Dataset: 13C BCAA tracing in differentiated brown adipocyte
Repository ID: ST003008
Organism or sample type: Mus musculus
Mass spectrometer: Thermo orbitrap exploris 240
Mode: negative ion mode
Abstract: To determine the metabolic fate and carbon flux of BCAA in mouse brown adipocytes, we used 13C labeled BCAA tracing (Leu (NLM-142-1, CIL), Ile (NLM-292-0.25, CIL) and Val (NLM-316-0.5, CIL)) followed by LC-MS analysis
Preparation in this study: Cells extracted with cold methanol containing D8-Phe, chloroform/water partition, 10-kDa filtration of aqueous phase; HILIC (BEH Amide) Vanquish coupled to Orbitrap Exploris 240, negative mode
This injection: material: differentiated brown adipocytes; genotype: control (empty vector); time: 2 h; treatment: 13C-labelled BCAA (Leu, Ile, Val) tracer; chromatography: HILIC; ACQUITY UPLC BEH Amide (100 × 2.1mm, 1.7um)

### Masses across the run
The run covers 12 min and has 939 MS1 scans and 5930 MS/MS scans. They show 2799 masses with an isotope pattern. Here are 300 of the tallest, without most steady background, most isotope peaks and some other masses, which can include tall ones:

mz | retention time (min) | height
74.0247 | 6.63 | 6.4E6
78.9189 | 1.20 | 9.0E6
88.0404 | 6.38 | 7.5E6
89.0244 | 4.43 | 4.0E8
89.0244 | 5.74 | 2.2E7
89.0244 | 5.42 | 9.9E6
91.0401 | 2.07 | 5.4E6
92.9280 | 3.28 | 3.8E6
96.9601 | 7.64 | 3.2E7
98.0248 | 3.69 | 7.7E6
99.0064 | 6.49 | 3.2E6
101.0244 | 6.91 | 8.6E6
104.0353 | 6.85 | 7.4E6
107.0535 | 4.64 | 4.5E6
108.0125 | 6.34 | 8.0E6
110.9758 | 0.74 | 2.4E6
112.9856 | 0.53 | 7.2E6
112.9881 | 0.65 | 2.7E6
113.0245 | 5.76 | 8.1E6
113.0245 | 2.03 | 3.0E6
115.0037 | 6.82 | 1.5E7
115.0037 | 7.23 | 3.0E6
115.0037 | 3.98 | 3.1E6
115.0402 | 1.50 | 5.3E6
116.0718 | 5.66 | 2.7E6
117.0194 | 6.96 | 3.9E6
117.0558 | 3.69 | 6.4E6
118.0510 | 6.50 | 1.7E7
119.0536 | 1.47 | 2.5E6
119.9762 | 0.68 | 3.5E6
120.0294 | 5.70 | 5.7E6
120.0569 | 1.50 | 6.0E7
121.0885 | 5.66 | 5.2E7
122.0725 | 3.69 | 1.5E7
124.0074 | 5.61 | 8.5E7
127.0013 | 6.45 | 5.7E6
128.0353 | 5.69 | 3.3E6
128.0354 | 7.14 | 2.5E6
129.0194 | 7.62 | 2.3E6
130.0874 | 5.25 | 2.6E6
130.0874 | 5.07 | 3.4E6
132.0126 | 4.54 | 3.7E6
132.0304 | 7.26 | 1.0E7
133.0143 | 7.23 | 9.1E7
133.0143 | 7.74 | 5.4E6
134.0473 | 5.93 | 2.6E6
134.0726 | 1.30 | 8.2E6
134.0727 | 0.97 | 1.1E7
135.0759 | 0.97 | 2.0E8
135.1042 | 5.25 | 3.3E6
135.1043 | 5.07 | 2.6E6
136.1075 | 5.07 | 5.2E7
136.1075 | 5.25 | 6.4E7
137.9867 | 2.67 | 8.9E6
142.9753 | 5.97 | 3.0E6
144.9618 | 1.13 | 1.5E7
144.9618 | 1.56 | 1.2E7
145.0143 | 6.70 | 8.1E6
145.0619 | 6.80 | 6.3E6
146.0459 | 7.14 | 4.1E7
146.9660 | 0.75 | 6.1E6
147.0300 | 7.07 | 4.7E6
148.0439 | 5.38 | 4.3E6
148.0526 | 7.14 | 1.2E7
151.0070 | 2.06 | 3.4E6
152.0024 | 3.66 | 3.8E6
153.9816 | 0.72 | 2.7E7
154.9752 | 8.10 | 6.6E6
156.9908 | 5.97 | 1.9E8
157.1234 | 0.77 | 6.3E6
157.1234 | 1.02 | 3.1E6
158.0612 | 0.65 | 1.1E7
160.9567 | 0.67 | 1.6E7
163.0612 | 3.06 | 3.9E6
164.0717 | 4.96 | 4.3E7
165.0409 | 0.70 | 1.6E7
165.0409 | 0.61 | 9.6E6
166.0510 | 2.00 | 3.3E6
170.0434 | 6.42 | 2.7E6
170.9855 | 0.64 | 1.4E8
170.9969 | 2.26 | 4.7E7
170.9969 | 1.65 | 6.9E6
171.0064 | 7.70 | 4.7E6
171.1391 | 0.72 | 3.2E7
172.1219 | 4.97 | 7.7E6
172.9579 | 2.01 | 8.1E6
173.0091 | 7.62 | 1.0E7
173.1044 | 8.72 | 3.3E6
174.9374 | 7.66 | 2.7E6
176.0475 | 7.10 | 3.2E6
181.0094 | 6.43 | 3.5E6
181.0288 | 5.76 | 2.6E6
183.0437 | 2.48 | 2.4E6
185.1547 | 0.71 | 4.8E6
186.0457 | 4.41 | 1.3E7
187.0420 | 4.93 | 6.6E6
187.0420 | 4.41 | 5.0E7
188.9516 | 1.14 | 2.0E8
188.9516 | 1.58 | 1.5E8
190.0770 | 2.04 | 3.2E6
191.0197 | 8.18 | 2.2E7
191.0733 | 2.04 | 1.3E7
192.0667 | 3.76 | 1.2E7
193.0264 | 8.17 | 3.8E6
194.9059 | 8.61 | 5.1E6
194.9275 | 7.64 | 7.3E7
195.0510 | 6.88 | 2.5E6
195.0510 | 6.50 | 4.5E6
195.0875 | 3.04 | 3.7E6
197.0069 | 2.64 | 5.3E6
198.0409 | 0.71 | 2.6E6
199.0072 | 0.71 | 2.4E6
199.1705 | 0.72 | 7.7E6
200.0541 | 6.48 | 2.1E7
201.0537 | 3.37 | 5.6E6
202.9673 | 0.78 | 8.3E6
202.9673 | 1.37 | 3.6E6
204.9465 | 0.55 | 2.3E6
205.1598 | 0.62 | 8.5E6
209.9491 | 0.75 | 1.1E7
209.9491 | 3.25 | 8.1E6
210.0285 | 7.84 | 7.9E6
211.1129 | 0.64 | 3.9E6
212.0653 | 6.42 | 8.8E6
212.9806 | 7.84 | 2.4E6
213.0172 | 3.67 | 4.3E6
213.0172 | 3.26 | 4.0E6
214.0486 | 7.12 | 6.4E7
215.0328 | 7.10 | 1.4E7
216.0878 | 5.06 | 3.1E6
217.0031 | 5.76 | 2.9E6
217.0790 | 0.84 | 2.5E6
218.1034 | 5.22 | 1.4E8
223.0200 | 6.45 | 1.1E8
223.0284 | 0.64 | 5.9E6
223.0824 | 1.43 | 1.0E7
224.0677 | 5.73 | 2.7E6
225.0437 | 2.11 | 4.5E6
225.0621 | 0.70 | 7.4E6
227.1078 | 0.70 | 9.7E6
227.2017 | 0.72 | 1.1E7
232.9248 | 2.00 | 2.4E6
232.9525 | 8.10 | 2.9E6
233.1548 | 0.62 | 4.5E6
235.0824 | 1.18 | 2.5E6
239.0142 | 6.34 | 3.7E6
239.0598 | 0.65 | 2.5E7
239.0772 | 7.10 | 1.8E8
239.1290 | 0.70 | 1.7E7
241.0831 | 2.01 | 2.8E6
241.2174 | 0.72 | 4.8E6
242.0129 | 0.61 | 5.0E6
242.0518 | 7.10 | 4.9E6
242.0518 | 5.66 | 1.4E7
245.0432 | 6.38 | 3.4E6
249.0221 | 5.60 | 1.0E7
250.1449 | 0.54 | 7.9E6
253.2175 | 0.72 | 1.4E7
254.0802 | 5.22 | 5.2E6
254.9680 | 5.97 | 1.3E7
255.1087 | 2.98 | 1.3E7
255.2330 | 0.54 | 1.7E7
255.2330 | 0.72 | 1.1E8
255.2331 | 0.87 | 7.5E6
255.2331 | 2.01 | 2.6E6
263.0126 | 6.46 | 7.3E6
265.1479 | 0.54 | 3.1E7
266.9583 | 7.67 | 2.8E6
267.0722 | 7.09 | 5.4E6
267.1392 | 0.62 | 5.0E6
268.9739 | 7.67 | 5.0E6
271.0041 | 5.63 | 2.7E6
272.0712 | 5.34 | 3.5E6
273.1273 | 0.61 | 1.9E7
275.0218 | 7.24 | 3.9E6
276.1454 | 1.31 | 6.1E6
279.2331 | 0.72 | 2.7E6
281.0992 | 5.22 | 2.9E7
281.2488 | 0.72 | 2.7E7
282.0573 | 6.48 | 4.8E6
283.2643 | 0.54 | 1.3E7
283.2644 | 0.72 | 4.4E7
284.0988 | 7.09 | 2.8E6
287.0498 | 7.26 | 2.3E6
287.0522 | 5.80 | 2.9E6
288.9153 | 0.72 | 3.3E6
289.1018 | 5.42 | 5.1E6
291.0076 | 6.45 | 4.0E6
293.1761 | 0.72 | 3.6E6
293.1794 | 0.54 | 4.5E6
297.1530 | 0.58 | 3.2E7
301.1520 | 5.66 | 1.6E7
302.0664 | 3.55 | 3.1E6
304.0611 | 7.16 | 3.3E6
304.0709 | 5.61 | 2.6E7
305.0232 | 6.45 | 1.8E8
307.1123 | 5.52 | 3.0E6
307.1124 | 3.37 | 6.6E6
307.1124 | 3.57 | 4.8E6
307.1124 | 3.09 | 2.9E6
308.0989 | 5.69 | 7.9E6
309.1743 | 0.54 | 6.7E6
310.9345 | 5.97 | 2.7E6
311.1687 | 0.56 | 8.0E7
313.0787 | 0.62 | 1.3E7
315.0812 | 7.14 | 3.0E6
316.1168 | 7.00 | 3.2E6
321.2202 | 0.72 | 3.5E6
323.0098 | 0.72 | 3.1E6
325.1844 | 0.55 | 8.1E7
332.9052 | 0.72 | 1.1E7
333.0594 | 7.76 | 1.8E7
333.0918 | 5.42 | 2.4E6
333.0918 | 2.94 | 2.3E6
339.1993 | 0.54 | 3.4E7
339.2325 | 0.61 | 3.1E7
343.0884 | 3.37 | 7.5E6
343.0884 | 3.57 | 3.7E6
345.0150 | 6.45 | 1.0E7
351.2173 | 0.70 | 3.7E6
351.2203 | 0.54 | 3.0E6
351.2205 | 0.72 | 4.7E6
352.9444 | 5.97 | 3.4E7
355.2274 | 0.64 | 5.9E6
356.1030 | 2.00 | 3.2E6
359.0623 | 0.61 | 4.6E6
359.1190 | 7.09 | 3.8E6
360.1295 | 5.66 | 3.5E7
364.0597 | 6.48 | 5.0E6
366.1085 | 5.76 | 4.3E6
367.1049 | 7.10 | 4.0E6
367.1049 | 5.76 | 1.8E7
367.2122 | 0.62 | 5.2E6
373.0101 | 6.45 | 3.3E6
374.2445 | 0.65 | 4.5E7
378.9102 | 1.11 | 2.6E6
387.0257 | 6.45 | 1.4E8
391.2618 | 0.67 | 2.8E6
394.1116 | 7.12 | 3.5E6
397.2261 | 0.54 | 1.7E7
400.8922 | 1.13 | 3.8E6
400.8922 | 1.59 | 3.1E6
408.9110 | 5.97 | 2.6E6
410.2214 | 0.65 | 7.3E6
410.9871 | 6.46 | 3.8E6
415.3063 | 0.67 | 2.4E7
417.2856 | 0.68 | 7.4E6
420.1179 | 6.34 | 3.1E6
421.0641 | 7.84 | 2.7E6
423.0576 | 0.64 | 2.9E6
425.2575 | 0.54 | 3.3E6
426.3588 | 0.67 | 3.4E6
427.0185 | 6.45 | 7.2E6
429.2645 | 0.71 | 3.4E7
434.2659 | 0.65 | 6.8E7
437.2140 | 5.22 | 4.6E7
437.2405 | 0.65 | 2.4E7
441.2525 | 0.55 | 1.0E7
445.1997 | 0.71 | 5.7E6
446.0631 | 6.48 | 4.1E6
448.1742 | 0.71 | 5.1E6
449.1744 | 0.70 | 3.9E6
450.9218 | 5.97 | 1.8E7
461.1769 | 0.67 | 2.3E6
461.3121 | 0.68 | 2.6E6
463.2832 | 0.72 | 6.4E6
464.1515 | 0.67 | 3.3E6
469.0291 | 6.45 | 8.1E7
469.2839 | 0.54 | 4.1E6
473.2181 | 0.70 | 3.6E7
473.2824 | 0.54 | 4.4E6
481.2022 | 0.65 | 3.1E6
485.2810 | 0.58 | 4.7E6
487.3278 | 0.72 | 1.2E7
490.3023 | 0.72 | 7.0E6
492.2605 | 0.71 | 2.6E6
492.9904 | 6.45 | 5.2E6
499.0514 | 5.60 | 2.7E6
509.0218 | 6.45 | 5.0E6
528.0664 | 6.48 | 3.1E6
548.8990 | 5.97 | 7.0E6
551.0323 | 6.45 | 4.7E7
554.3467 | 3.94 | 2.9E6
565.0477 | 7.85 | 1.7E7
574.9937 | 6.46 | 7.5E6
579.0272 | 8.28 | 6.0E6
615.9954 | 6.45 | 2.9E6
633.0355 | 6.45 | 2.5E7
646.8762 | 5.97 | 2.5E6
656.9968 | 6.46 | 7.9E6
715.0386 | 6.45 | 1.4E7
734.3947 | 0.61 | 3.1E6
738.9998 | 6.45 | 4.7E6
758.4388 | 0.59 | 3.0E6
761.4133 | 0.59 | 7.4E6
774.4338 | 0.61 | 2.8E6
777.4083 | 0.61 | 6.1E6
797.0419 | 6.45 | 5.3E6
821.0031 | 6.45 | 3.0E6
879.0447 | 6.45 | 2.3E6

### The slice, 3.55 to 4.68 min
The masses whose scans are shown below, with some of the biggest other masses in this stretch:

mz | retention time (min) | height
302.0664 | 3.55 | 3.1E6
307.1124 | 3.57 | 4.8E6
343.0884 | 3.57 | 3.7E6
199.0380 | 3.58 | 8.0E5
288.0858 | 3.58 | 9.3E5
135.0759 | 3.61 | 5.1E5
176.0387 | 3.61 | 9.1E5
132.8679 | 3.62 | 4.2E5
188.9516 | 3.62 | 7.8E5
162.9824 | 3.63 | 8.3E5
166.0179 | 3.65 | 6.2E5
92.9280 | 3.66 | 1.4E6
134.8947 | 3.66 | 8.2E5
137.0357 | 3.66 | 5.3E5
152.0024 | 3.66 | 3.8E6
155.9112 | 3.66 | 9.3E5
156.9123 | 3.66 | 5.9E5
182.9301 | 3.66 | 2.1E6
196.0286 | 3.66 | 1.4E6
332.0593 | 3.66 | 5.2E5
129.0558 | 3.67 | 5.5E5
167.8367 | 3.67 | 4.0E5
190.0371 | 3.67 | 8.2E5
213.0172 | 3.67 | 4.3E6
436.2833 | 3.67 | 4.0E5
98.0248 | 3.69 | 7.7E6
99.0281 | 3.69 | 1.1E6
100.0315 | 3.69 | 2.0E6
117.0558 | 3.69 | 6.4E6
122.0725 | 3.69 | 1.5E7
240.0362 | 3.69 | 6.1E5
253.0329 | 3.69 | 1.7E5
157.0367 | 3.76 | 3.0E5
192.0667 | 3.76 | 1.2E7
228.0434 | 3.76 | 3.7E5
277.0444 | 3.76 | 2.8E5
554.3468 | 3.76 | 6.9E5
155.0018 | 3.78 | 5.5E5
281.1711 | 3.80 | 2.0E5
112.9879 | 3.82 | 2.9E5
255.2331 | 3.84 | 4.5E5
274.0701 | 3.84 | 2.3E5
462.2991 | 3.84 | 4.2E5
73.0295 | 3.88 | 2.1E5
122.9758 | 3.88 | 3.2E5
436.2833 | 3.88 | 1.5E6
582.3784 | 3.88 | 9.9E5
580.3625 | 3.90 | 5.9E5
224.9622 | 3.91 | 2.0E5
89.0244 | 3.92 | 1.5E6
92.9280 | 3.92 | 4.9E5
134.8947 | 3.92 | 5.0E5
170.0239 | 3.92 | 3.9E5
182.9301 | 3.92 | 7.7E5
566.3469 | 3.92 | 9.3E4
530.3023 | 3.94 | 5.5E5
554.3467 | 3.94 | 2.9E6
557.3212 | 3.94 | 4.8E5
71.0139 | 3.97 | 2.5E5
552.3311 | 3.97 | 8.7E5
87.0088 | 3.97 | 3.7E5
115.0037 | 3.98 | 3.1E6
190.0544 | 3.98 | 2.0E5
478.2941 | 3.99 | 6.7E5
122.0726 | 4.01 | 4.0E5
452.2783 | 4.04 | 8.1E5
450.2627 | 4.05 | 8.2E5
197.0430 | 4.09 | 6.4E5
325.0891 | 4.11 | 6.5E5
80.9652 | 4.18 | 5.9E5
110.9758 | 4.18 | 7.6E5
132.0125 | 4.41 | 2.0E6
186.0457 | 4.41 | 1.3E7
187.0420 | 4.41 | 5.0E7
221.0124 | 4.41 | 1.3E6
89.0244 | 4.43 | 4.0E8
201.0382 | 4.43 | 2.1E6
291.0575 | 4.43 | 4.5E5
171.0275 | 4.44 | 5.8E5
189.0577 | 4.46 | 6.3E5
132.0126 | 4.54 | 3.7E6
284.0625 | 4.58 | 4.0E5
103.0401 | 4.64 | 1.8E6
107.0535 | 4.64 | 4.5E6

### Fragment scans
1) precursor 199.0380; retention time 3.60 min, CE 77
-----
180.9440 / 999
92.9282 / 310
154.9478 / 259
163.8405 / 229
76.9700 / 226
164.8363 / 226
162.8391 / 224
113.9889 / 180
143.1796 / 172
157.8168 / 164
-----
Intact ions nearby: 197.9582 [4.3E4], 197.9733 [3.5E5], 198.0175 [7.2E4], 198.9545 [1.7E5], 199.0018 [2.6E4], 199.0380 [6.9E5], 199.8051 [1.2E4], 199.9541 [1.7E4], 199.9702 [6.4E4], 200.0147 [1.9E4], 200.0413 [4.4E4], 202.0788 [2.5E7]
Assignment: Likely inorganic or metal-containing ion.

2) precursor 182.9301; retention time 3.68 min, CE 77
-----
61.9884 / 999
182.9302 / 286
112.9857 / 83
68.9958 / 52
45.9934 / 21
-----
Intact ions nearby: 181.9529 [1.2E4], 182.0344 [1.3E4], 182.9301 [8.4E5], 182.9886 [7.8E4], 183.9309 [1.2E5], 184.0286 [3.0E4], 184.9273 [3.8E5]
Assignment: Likely inorganic or metal-containing ion.

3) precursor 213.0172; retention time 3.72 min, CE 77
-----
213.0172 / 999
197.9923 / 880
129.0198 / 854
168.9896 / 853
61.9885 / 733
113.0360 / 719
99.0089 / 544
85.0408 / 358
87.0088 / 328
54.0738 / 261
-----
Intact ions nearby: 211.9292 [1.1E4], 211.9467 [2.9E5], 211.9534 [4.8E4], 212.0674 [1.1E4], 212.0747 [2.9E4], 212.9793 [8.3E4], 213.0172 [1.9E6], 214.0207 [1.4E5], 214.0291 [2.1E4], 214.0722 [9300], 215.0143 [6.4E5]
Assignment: Ion formula C6H10ClO6-; adduct and structure open. This scan alone may not settle the call.

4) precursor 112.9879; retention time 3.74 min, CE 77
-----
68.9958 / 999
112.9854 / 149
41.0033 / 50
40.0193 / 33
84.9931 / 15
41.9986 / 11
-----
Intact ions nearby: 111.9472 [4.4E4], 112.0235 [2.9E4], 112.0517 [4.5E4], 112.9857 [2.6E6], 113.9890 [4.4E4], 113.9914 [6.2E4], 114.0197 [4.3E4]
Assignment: Ion C4HO4-, likely [M-H]- of C4H2O4; structure open.

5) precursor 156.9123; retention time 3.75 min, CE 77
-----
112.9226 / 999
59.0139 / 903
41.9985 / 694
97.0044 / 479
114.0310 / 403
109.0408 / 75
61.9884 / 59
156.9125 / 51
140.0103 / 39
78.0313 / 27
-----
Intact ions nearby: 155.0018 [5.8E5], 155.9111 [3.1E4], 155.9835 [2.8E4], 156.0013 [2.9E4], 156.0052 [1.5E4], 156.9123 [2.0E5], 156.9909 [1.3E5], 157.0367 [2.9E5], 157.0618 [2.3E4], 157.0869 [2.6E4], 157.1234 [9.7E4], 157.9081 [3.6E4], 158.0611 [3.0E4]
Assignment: Losses from the precursor: CO2 to 112.9226. The spectrum may be mixed.

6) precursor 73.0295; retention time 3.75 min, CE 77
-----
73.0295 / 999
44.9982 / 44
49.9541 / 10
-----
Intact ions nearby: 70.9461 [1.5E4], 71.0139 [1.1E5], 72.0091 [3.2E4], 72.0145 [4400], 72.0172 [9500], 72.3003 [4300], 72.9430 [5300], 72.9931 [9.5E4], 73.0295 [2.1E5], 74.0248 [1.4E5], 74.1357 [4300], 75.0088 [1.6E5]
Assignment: Ion formula C3H5O2-; adduct and structure open. This scan alone may not settle the call.
Chance of each structure: 9% propionate, CCC(=O)O as [M-H]-; 4% Hydroxyacetone, CC(=O)CO as [M-H]-; 3% Glycerol, OCC(O)CO as [M-H-H2O]-; 3% Methyl acetate, COC(C)=O as [M-H]-; 81% none of these
Fragment ions: 44.9982 = CHO2- (loss of C2H4); 73.0295 = C3H5O2- (precursor)

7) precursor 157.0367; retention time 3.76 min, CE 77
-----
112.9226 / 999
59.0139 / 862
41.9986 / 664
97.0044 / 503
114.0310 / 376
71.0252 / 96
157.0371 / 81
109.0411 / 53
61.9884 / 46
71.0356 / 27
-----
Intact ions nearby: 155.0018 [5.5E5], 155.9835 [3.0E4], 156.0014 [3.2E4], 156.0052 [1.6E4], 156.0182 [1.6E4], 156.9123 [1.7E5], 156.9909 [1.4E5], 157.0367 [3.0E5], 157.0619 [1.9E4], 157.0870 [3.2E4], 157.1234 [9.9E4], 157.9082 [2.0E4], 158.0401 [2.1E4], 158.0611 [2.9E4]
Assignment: [M-H]- of C4H6N4O3, probably Allantoin, NC(=O)NC1N=C(O)N=C1O. Class: Azoles. The spectrum may be mixed.
Chance of each structure for C4H6N4O3 [M-H]-: 71% Allantoin, NC(=O)NC1N=C(O)N=C1O; 8% (5-hydroxy-2-oxo-1H-imidazol-3-yl)urea, NC(=O)Nn1cc(O)[nH]c1=O; 4% (4-hydroxy-2-oxo-1H-imidazol-3-yl)urea, NC(=O)Nn1c(O)c[nH]c1=O; 3% 6-amino-5-hydroxyimino-1,3-diazinane-2,4-dione, NC1NC(=O)NC(=O)C1=NO; 14% none of these
Fragment ions: 41.9986 = CNO- cyanate; 59.0139 = C2H3O2- (loss of C2H2N4O); 71.0252 = C2H3N2O- (loss of C2H2N2O2); 97.0044 = C3HN2O2- (loss of CH4N2O); 114.0310 = C3H4N3O2- (loss of HNCO); 157.0371 = C4H5N4O3- (precursor)

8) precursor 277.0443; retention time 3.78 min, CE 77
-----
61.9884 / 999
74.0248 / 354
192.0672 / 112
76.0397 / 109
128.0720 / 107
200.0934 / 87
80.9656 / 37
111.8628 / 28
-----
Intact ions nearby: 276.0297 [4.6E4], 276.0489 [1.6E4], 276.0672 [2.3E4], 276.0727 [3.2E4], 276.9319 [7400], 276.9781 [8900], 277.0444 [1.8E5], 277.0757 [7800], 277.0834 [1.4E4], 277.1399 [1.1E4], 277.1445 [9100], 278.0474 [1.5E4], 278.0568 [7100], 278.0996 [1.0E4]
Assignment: Small ions: 74.0248 C2H4NO2-.

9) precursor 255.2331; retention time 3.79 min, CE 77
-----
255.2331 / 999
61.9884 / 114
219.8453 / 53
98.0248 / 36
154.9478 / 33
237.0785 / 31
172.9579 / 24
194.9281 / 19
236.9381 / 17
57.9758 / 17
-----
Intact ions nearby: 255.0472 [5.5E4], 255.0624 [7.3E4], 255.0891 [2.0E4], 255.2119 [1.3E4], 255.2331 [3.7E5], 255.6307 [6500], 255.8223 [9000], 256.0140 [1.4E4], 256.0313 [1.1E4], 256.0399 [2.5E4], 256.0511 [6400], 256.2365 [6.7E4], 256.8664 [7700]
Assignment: Ion formula probably C16H31O2-.

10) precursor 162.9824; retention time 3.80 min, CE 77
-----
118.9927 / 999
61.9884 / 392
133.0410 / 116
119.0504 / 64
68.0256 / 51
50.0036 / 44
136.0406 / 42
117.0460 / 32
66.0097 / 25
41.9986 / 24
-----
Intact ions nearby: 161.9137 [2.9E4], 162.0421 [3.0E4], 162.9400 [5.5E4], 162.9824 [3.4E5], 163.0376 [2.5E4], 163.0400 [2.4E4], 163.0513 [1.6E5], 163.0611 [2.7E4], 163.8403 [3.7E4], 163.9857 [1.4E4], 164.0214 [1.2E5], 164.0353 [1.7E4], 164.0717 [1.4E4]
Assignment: Ion formula C3F5O2-; adduct and structure open. This scan alone may not settle the call.
Fragment ions: 118.9927 = C2F5- (loss of CO2)

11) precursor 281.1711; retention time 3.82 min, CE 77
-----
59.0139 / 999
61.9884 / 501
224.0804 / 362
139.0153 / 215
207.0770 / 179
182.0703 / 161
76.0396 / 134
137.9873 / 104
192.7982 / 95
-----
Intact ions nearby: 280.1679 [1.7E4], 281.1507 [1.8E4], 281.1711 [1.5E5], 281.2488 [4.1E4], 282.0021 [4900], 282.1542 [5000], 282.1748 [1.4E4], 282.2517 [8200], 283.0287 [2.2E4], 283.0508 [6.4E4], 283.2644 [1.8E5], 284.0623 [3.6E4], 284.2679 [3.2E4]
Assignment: Small ions: 59.0139 C2H3O2-.

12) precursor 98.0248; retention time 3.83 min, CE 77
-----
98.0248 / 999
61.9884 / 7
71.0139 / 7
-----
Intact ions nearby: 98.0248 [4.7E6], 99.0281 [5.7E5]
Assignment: Ion formula C4H4NO2-; adduct and structure open.

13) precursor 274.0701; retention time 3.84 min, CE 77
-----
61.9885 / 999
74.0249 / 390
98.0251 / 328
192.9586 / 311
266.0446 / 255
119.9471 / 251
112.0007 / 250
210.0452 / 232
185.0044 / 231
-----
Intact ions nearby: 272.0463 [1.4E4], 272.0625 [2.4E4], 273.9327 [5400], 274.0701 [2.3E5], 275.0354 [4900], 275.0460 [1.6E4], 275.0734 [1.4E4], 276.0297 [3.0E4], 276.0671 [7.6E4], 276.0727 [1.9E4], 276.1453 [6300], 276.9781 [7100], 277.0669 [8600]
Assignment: Small ions: 98.0251 C4H4NO2-, 74.0249 C2H4NO2-. Formula candidates: C8H17ClNO7- 0.44; C7H17NO8P- 0.43; C12H11F3NO3- 0.12.

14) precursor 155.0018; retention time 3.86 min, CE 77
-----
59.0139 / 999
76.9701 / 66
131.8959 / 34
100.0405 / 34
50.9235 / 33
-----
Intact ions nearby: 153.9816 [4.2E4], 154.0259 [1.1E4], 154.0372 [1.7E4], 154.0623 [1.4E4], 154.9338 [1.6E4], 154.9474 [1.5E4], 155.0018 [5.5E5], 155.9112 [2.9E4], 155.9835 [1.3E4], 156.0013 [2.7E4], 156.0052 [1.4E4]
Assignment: Ion formula probably C3H7O5S-.
Fragment ions: 59.0139 = C2H3O2- (loss of CH4O3S); 76.9701 = CHO2S- (loss of C2H6O3)

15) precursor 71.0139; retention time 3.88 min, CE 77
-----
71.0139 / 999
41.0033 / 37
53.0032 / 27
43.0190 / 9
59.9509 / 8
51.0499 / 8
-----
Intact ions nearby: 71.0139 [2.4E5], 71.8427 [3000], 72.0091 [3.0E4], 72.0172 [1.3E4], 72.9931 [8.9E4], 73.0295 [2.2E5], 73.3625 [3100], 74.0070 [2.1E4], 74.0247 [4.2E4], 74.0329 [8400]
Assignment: Ion formula C3H3O2-; adduct and structure open. Possibly formed in the source.
Fragment ions: 41.0033 = C2HO- (loss of CH2O); 43.0190 = C2H3O- (loss of CO); 53.0032 = C3HO- (loss of H2O); 71.0139 = C3H3O2- (precursor)

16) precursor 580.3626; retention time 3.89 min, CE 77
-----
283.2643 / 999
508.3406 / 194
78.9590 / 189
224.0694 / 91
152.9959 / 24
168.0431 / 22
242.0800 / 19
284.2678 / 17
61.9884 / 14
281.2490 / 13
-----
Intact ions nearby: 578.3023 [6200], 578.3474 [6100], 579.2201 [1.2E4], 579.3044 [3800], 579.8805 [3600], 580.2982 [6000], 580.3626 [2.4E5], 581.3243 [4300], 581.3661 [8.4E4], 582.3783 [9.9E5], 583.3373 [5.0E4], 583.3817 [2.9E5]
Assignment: A weak lead: PC 20:0;O, C28H56NO9P, [M-H]-.
Fragment ions: 78.9590 = O3P-; 224.0694 = C7H15NO5P-; 283.2643 = C18H35O2-; 508.3406 = C25H51NO7P- (loss of C3H4O2)

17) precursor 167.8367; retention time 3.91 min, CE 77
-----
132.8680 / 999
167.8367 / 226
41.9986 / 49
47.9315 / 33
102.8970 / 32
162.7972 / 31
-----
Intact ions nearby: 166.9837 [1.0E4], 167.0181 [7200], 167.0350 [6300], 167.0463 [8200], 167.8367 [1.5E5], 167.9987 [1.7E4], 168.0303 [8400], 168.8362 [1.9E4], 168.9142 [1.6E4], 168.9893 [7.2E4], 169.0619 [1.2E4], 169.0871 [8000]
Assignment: Likely inorganic or metal-containing ion.

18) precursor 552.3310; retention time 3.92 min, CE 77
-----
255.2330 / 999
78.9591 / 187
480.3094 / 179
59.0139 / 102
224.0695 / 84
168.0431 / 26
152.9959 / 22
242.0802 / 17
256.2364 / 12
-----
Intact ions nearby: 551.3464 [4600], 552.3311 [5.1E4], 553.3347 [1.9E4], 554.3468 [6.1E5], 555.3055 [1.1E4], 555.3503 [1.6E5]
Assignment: A weak lead: PC 18:0;O, C26H52NO9P, [M-H]-.
Fragment ions: 59.0139 = C2H3O2-; 78.9591 = O3P-; 224.0695 = C7H15NO5P-; 255.2330 = C16H31O2-; 480.3094 = C23H47NO7P- (loss of C3H4O2)

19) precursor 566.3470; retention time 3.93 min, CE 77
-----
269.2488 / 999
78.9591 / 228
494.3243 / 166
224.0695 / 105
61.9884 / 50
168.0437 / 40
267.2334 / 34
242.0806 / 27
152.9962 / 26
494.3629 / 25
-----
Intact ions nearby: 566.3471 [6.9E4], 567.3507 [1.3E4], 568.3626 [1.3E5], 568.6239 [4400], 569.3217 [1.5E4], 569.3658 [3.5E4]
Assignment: A weak lead: PC 19:0;O, C27H54NO9P, [M-H]-.
Fragment ions: 78.9591 = O3P-; 224.0695 = C7H15NO5P-; 269.2488 = C17H33O2-; 494.3243 = C24H49NO7P- (loss of C3H4O2)

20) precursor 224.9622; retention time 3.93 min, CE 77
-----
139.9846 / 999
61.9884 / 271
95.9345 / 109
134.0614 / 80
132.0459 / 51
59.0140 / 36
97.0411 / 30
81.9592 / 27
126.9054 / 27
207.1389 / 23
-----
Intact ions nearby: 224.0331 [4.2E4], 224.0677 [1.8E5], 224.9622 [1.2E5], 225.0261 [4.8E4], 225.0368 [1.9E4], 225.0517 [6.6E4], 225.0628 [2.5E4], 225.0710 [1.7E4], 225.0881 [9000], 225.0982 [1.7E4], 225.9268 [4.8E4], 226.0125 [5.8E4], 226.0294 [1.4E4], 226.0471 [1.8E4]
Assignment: Likely inorganic or metal-containing ion. The spectrum may be mixed.

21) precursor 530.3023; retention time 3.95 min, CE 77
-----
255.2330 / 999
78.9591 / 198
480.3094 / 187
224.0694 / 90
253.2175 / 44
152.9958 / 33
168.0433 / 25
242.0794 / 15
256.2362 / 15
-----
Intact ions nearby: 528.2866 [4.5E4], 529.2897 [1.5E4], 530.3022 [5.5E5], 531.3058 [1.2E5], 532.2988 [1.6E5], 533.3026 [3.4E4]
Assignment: Probably LPC 16:0, C24H50NO7P, as [M+Cl]-.
Fragment ions: 253.2175 = C16H29O2-; 255.2330 = C16H31O2-

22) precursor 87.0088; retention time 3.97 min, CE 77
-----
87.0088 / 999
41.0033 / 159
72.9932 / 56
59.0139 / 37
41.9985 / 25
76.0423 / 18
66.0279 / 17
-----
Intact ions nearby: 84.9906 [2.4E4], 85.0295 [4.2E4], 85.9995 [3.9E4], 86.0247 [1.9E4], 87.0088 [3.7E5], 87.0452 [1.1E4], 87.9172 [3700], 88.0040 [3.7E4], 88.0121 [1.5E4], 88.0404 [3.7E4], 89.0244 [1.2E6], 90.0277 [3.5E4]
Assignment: Ion formula C3H3O3-; adduct and structure open.
Fragment ions: 41.0033 = C2HO- (loss of CH2O2); 59.0139 = C2H3O2- (loss of CO); 72.9932 = C2HO3- (loss of CH2); 87.0088 = C3H3O3- (precursor)

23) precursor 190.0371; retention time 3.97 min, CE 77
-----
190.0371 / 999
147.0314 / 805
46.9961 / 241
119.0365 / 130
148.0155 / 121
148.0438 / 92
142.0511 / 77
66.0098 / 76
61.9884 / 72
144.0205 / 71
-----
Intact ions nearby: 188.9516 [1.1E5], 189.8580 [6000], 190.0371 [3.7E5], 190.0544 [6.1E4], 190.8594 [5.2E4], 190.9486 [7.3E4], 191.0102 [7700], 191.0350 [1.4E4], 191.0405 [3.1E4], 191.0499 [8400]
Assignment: Ion C7H4N5O2-, likely [M-H]- of C7H5N5O2; structure open. Class: Pteridines and derivatives.
Chance of each structure for C7H5N5O2 [M-H]-: 35% 2-amino-4-oxo-1H-pteridine-6-carbaldehyde, Nc1nc(=O)c2nc(C=O)cnc2[nH]1; 9% 7-amino-8H-pyrazino[2,3-e][1,3]diazepine-5,9-dione, Nc1nc(=O)c2nccnc2c(=O)[nH]1; 4% ADG, NC(=O)C1=C2C(=O)N=C(N)N=C2N=C1; 4% 2-amino-7-methylpteridine-4,6-dione, CC1=NC2=NC(N)=NC(=O)C2=NC1=O; 48% none of these
Fragment ions: 119.0365 = C5H3N4- (loss of C2HNO2); 190.0371 = C7H4N5O2- (precursor)

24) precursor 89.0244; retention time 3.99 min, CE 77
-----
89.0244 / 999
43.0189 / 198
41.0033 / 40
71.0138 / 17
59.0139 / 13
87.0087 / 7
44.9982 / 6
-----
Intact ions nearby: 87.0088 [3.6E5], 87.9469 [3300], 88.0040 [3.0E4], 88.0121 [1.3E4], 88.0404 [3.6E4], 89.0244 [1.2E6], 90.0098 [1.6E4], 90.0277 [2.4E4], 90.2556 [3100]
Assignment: Ion formula C3H5O3-; adduct and structure open.
Fragment ions: 41.0033 = C2HO- (loss of CH4O2); 43.0189 = C2H3O- (loss of CH2O2); 59.0139 = C2H3O2- (loss of CH2O); 71.0138 = C3H3O2- (loss of H2O); 89.0244 = C3H5O3- (precursor)

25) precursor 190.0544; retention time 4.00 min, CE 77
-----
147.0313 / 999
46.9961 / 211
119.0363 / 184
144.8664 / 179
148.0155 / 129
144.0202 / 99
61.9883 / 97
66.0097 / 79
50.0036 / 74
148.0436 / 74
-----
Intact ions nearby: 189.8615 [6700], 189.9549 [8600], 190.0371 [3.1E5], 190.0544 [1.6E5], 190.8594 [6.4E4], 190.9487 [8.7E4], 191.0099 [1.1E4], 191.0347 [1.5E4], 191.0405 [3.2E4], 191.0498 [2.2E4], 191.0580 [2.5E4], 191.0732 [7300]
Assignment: Ion formula C7H12NO3S-; adduct and structure open. The spectrum may be mixed.

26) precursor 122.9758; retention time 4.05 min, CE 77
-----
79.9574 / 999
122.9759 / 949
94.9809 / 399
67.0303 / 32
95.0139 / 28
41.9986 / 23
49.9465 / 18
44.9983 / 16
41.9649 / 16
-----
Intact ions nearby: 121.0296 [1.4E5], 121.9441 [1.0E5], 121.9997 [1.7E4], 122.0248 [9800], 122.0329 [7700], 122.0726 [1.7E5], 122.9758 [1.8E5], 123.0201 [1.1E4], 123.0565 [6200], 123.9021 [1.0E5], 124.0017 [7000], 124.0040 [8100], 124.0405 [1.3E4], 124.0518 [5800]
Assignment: Ion C2H3O4S-, likely [M-H]- of C2H4O4S; structure open. Class: Organic sulfonic acids and derivatives.
Chance of each structure for C2H4O4S [M-H]-: 48% Sulfoacetaldehyde, O=CCS(=O)(=O)O; 4% oxirane-2-sulfonic acid, O=S(=O)(O)C1CO1; 48% none of these
Fragment ions: 94.9809 = CH3O3S- (loss of CO); 122.9759 = C2H3O4S- (precursor)

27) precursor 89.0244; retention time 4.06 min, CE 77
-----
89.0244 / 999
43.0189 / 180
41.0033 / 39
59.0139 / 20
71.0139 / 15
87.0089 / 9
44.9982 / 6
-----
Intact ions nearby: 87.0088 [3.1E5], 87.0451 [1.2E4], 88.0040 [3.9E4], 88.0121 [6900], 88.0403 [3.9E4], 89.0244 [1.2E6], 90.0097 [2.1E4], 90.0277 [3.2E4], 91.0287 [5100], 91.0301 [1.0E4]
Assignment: Ion formula C3H5O3-; adduct and structure open.
Fragment ions: 41.0033 = C2HO- (loss of CH4O2); 43.0189 = C2H3O- (loss of CH2O2); 59.0139 = C2H3O2- (loss of CH2O); 71.0139 = C3H3O2- (loss of H2O); 89.0244 = C3H5O3- (precursor)

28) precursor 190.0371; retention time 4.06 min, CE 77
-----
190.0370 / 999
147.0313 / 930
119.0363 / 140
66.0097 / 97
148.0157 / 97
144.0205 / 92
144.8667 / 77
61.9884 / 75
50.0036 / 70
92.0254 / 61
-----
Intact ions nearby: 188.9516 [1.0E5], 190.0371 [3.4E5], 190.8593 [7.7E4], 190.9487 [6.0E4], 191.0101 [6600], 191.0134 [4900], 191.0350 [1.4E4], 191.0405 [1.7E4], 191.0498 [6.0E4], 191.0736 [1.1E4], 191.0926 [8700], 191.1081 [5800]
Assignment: Ion C7H4N5O2-, likely [M-H]- of C7H5N5O2; structure open. Class: Pteridines and derivatives.
Chance of each structure for C7H5N5O2 [M-H]-: 35% 2-amino-4-oxo-1H-pteridine-6-carbaldehyde, Nc1nc(=O)c2nc(C=O)cnc2[nH]1; 9% 7-amino-8H-pyrazino[2,3-e][1,3]diazepine-5,9-dione, Nc1nc(=O)c2nccnc2c(=O)[nH]1; 4% ADG, NC(=O)C1=C2C(=O)N=C(N)N=C2N=C1; 4% 2-amino-7-methylpteridine-4,6-dione, CC1=NC2=NC(N)=NC(=O)C2=NC1=O; 48% none of these
Fragment ions: 50.0036 = C3N-; 92.0254 = C4H2N3- (loss of C3H2N2O2); 119.0363 = C5H3N4- (loss of C2HNO2); 190.0370 = C7H4N5O2- (precursor)

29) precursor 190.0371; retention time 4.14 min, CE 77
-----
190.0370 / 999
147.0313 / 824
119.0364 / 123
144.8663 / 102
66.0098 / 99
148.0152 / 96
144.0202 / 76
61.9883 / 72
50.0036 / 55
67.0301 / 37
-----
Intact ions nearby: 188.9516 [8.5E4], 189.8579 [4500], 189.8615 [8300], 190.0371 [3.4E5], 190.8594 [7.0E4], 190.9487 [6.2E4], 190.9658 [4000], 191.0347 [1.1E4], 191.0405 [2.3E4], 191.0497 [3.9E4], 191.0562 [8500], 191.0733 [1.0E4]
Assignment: Ion C7H4N5O2-, likely [M-H]- of C7H5N5O2; structure open. Class: Pteridines and derivatives.
Chance of each structure for C7H5N5O2 [M-H]-: 35% 2-amino-4-oxo-1H-pteridine-6-carbaldehyde, Nc1nc(=O)c2nc(C=O)cnc2[nH]1; 9% 7-amino-8H-pyrazino[2,3-e][1,3]diazepine-5,9-dione, Nc1nc(=O)c2nccnc2c(=O)[nH]1; 4% ADG, NC(=O)C1=C2C(=O)N=C(N)N=C2N=C1; 4% 2-amino-7-methylpteridine-4,6-dione, CC1=NC2=NC(N)=NC(=O)C2=NC1=O; 48% none of these
Fragment ions: 50.0036 = C3N-; 119.0364 = C5H3N4- (loss of C2HNO2); 190.0370 = C7H4N5O2- (precursor)

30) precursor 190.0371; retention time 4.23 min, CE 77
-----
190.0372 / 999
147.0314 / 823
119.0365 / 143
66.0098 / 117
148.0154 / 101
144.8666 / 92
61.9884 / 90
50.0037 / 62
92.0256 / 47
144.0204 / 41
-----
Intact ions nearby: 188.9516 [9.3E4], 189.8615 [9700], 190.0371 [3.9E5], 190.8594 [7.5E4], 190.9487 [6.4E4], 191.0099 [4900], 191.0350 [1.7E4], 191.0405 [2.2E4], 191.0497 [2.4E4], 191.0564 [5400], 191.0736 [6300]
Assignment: Ion formula C7H4N5O2-; adduct and structure open. Class: Pteridines and derivatives.
Fragment ions: 50.0037 = C3N-; 92.0256 = C4H2N3- (loss of C3H2N2O2); 119.0365 = C5H3N4- (loss of C2HNO2); 190.0372 = C7H4N5O2- (precursor)

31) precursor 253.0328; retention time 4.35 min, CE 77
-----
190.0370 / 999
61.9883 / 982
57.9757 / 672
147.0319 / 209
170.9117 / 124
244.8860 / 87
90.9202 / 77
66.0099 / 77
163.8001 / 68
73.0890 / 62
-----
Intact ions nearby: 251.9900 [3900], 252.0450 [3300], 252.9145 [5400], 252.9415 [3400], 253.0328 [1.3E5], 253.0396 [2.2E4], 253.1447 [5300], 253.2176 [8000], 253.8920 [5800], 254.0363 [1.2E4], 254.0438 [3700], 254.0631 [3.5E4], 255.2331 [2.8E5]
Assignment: This mass peaks at the same time as that of scan 23, and together they fit one molecule, C7H5N5O2, as [M-H]- there and [M+NO3]- here. Without that clue: Formula candidates: C7H13N2O4S2- 0.09.

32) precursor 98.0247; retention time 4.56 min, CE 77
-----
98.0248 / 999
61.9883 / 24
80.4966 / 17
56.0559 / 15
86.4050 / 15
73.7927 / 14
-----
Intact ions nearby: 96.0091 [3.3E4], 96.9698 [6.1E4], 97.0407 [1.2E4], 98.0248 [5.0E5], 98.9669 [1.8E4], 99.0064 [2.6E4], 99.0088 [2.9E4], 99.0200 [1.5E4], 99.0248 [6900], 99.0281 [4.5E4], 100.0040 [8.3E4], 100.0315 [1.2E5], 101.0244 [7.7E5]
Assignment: Ion formula C4H4NO2-; adduct and structure open. This scan alone may not settle the call.

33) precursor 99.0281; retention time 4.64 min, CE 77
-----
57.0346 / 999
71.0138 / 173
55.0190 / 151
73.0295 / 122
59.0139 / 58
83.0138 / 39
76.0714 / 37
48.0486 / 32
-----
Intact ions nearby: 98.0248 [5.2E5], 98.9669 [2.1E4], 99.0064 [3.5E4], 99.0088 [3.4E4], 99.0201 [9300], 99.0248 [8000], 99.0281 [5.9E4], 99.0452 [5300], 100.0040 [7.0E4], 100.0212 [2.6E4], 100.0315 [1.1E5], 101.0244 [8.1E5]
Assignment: Ion formula probably C4H4NO2-. The selected precursor is its M+1 isotope peak. The spectrum may be mixed.

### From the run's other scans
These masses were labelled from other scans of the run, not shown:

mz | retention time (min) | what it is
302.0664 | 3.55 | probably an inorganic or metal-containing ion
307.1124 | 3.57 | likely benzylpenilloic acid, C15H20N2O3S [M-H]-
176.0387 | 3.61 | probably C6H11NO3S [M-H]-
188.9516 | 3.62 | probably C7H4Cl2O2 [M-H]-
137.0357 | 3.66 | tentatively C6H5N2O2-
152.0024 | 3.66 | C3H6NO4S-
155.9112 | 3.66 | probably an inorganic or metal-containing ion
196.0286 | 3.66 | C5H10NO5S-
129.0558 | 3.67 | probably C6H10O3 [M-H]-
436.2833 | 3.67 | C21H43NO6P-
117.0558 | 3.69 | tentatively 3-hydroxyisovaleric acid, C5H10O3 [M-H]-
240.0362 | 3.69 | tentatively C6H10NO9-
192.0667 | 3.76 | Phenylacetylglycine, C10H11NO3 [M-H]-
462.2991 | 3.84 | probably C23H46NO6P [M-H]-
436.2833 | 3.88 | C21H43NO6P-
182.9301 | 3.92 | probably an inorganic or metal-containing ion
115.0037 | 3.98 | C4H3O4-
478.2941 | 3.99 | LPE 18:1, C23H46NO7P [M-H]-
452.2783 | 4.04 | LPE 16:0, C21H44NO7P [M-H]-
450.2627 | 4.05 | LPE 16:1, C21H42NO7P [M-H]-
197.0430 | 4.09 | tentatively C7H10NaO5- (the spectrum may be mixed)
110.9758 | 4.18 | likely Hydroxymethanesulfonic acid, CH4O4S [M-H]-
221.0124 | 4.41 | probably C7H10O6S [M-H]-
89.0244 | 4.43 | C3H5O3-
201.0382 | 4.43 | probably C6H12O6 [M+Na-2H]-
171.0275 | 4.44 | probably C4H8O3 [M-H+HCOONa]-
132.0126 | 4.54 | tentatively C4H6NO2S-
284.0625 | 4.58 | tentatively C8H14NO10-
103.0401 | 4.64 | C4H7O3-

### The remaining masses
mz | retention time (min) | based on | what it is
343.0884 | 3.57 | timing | probably [M+Cl]- of the molecule that gives 307.1124 (likely benzylpenilloic acid)
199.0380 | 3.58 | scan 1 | probably an inorganic or metal-containing ion
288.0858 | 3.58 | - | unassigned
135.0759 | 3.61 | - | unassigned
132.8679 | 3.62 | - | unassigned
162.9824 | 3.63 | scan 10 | probably C3F5O2-
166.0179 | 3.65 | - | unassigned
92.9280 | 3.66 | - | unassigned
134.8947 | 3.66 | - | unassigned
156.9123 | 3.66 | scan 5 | unassigned
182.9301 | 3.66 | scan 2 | probably an inorganic or metal-containing ion
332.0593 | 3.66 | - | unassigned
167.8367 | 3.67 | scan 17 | probably an inorganic or metal-containing ion
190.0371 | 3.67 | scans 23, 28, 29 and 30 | probably C7H5N5O2 [M-H]-
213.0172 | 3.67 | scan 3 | probably C6H10ClO6-
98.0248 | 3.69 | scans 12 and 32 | probably C4H4NO2-
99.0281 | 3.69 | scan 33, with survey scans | probably an isotope peak of 98.0248
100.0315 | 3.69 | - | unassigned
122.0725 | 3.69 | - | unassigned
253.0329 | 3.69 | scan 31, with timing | probably [M+NO3]- of the molecule that gives 190.0371 (C7H5N5O2)
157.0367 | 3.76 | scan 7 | likely Allantoin, C4H6N4O3 [M-H]- (the spectrum may be mixed)
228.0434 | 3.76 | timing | probably [M+Cl]- of the molecule that gives 192.0667 (Phenylacetylglycine)
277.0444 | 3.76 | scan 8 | unassigned
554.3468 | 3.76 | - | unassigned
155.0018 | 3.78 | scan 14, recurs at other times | tentatively C3H7O5S- (perhaps background, or a peak's tail)
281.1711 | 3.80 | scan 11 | unassigned
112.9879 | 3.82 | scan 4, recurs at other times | probably C4H2O4 [M-H]- (perhaps background, or a peak's tail)
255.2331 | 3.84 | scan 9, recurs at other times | tentatively C16H31O2- (perhaps background, or a peak's tail)
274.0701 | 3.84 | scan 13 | unassigned
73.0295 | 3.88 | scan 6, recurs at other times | probably C3H5O2- (perhaps background, or a peak's tail)
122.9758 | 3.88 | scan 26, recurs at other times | probably C2H4O4S [M-H]- (perhaps background, or a peak's tail)
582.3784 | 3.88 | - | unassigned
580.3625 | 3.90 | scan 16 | tentatively PC 20:0;O, C28H56NO9P [M-H]-
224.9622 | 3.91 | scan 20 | probably an inorganic or metal-containing ion
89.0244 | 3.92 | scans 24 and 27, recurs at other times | C3H5O3- (perhaps background, or a peak's tail)
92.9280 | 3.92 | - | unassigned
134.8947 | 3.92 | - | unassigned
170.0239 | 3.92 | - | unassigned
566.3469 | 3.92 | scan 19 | tentatively PC 19:0;O, C27H54NO9P [M-H]-
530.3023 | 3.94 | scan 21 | likely LPC 16:0, C24H50NO7P [M+Cl]-
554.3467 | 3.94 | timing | probably [M+CH3COO]- of the molecule that gives 530.3023 (likely LPC 16:0)
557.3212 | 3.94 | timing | probably [M+NO3]- of the molecule that gives 530.3023 (likely LPC 16:0)
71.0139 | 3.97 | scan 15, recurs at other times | C3H3O2- (perhaps background, or a peak's tail)
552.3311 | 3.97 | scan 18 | tentatively PC 18:0;O, C26H52NO9P [M-H]-
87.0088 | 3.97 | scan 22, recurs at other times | C3H3O3- (perhaps background, or a peak's tail)
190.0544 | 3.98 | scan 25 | probably C7H12NO3S- (the spectrum may be mixed)
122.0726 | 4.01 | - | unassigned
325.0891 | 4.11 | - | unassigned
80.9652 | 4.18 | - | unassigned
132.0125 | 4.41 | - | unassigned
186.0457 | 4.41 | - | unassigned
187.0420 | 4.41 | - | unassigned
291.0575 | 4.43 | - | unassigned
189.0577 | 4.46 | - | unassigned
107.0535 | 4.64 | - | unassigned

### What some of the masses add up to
- At 3.57 min, 2 masses probably come from one molecule, likely benzylpenilloic acid (C15H20N2O3S): 307.1124 [M-H]- and 343.0884 [M+Cl]-.
- At 3.67 min, 2 masses probably come from one molecule, C7H5N5O2: 190.0371 [M-H]- and 253.0329 [M+NO3]-.
- At 3.76 min, 2 masses probably come from one molecule, Phenylacetylglycine (C10H11NO3): 192.0667 [M-H]- and 228.0434 [M+Cl]-.
- At 3.94 min, 3 masses probably come from one molecule, likely LPC 16:0 (C24H50NO7P): 530.3023 [M+Cl]-, 554.3467 [M+CH3COO]- and 557.3212 [M+NO3]-.